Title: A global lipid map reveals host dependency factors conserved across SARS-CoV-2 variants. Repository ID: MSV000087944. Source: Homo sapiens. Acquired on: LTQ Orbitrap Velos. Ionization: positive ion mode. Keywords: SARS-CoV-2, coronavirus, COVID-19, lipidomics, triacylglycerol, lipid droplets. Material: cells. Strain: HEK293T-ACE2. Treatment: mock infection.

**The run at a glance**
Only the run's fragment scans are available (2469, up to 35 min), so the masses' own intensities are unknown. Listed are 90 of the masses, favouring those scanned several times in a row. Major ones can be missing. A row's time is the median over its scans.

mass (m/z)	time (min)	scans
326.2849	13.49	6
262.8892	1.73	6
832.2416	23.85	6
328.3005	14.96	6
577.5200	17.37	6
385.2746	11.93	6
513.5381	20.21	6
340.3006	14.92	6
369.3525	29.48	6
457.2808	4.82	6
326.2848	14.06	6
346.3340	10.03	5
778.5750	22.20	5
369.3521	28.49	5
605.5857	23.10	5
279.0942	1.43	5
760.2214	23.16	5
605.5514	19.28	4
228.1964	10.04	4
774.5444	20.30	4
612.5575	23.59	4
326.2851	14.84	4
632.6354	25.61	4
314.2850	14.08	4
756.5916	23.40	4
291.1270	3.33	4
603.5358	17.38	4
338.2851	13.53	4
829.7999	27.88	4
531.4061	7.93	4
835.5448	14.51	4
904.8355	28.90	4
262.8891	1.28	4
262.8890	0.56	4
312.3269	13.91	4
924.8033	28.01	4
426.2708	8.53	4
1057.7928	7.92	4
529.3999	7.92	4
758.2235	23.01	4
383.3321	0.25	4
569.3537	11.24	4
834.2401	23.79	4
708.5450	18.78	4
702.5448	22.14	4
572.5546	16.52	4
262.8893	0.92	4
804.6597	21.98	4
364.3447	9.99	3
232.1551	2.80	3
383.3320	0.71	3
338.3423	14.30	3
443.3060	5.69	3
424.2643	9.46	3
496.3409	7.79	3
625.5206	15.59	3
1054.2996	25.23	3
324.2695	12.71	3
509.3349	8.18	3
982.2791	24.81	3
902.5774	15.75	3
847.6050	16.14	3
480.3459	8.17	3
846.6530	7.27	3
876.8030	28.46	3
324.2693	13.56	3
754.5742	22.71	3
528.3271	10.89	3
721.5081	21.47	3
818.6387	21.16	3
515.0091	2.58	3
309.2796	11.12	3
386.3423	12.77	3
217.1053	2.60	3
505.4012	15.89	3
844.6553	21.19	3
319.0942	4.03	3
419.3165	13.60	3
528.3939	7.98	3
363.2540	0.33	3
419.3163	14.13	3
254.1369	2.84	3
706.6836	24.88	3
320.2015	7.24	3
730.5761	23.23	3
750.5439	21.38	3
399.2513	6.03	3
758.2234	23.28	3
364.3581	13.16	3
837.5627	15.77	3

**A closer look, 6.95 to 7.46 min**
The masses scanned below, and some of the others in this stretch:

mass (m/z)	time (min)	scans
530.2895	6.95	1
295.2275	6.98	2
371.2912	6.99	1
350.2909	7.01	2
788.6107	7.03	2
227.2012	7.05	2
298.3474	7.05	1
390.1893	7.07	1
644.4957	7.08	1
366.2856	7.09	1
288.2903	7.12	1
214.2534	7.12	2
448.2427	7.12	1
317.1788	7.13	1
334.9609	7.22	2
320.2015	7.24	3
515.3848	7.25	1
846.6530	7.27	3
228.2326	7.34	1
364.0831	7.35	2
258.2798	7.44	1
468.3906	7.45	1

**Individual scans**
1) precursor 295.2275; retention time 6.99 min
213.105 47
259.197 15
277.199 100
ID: Ion formula C18H31O3+; adduct and structure open. This scan alone may not settle the call. Some main peaks are unassigned, so the spectrum may be mixed.

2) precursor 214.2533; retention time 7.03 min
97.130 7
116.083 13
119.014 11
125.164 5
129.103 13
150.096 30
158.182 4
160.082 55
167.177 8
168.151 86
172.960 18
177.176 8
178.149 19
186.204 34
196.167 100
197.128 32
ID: Ion formula C14H32N+; adduct and structure open. Some main peaks are unassigned, so the spectrum may be mixed.

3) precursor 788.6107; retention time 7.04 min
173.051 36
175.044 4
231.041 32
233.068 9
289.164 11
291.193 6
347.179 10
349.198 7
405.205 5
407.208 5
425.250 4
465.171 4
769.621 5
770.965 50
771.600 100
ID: Ion formula probably C40H86NO13+. This scan alone may not settle the call.

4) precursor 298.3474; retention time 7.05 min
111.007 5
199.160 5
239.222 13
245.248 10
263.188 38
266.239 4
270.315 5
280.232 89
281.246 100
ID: Ion formula probably C20H44N+. Some main peaks are unassigned, so the spectrum may be mixed.

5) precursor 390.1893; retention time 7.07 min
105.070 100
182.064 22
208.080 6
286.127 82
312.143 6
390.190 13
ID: Ion formula probably C25H28NOS+. Confidence 0.61.
Annotated peaks: 390.190: C25H28NOS+ (precursor); 312.143: C19H22NOS+ (C6H6 lost); 286.127: C17H20NOS+; 208.080: C11H14NOS+; 182.064: C9H12NOS+; 105.070: C8H9+

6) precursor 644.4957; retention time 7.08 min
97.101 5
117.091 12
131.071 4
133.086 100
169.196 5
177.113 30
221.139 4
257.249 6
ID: [M+NH4]+ of C32H66O11; a weak lead is CCCCCCCCCCCCOCCOCCOCCOCCOCCOCCOCCOCCOCCOCCO or something close to it. Confidence 0.70. Likely class: Organooxygen compounds.
Annotated peaks: 257.249: C16H33O2+; 221.139: C10H21O5+; 177.113: C8H17O4+; 169.196: C12H25+; 133.086: C6H13O3+; 131.071: C6H11O3+; 117.091: C6H13O2+; 97.101: C7H13+

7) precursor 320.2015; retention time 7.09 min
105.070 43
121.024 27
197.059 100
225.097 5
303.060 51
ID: Ion formula C22H26NO+; adduct and structure open. This scan alone may not settle the call. Some main peaks are unassigned, so the spectrum may be mixed.

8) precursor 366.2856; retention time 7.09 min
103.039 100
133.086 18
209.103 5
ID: [M+NH4]+ of C18H36O6; probably 2-[2-[2-(2-decoxyethoxy)ethoxy]ethoxy]acetic acid, CCCCCCCCCCOCCOCCOCCOCC(=O)O or a near isomer. Confidence 0.74.
Annotated peaks: 209.103: C8H17O6+; 133.086: C6H13O3+; 103.039: C4H7O3+

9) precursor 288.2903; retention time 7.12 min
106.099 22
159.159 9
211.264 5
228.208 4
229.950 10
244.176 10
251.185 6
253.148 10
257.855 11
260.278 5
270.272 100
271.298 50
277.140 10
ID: Ion formula probably C17H38NO2+. Some main peaks are unassigned, so the spectrum may be mixed.

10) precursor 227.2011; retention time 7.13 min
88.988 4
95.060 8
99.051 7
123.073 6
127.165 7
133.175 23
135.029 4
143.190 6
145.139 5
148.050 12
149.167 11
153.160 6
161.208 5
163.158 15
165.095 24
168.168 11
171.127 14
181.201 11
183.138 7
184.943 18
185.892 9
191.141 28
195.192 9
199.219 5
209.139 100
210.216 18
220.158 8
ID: Ion formula C14H27O2+; adduct and structure open. This scan alone may not settle the call. Some main peaks are unassigned, so the spectrum may be mixed.

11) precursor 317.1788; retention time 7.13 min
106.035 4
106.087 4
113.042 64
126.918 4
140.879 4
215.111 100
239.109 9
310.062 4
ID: Likely formula C16H28O4S ([M+H]+, ion C16H29O4S+). Confidence 0.71.
Annotated peaks: 215.111: C11H19O2S+; 113.042: C6H9S+

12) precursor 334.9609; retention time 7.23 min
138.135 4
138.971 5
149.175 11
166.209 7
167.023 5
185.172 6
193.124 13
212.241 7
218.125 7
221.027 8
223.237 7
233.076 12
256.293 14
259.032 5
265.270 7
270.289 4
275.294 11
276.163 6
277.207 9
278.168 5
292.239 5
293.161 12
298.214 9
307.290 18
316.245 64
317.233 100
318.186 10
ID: Likely inorganic or metal-containing ion. This scan alone may not settle the call. Confidence 0.78.

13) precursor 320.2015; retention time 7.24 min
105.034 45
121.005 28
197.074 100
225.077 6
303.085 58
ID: Ion formula probably C22H26NO+. This scan alone may not settle the call. Some main peaks are unassigned, so the spectrum may be mixed.

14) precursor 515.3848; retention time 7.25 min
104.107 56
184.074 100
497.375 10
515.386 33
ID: Precursor loses H2O to 497.375. Candidate ion formulas, none certain: C31H51N2O4+ 0.83. Top candidate: [M+H]+ of C31H50N2O4. Assuming C31H51N2O4+: fragments: 497.375 C31H49N2O3+, 104.107 C5H14NO+. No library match.

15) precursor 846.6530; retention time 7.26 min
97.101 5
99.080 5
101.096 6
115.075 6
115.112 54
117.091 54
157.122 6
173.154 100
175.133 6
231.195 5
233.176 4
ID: Likely formula C43H88O14 ([M+NH4]+, ion C43H92NO14+). Confidence 0.83.
Possible structures for C43H88O14 [M+NH4]+ (probability): CCCCOCC(C)OCC(C)OCC(C)OCC(C)OCC(C)OCC(C)OCC(C)OCC(C)OCC(C)OCC(C)OCC(C)OCC(C)OCC(C)O (in silico) 0.17; CCCCOC(C)COC(C)COC(C)COC(C)COC(C)COC(C)COC(C)COC(C)COC(C)COC(C)COC(C)COC(C)COC(C)CO 0.09; other 0.74
Annotated peaks: 233.176: C12H25O4+; 175.133: C9H19O3+; 173.154: C10H21O2+; 157.122: C9H17O2+; 117.091: C6H13O2+; 115.112: C7H15O+; 115.075: C6H11O2+; 101.096: C6H13O+; 99.080: C6H11O+; 97.101: C7H13+

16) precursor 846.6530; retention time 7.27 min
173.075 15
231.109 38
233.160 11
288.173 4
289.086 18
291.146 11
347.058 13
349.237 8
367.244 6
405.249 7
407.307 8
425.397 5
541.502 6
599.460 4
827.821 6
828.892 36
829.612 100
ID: Ion formula probably C43H92NO14+. This scan alone may not settle the call.

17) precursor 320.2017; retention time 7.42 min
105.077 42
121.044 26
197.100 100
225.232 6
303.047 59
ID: Ion formula probably C22H26NO+. This scan alone may not settle the call. Some main peaks are unassigned, so the spectrum may be mixed.

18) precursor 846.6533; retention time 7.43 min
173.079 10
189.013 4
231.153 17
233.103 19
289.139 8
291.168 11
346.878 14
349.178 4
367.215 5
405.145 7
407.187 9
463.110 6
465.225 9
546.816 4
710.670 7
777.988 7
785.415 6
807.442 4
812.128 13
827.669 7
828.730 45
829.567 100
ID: Ion formula probably C43H92NO14+. This scan alone may not settle the call. Some main peaks are unassigned, so the spectrum may be mixed.

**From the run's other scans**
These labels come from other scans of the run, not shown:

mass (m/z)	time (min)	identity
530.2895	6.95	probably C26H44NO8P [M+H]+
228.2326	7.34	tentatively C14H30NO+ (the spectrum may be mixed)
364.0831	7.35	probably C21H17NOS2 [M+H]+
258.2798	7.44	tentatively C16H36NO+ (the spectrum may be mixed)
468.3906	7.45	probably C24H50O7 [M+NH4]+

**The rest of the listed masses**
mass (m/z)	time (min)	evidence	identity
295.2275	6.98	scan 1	probably C18H31O3+ (the spectrum may be mixed)
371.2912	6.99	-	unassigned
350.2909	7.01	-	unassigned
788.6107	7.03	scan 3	tentatively C40H86NO13+
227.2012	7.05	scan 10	probably C14H27O2+ (the spectrum may be mixed)
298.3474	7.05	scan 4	tentatively C20H44N+ (the spectrum may be mixed)
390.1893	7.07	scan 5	tentatively C25H28NOS+
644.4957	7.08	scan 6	tentatively CCCCCCCCCCCCOCCOCCOCCOCCOCCOCCOCCOCCOCCOCCO or an isomer, C32H66O11 [M+NH4]+, usually a lab contaminant
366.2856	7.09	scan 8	likely 2-[2-[2-(2-decoxyethoxy)ethoxy]ethoxy]acetic acid or an isomer, C18H36O6 [M+NH4]+, usually a lab contaminant
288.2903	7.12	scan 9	tentatively C17H38NO2+ (the spectrum may be mixed)
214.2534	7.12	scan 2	probably C14H32N+ (the spectrum may be mixed)
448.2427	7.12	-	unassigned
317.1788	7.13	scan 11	probably C16H28O4S [M+H]+
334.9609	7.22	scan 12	probably an inorganic or metal-containing ion
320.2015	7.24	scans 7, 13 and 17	probably C22H26NO+ (the spectrum may be mixed)
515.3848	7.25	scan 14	unassigned
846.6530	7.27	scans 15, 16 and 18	probably C43H88O14 [M+NH4]+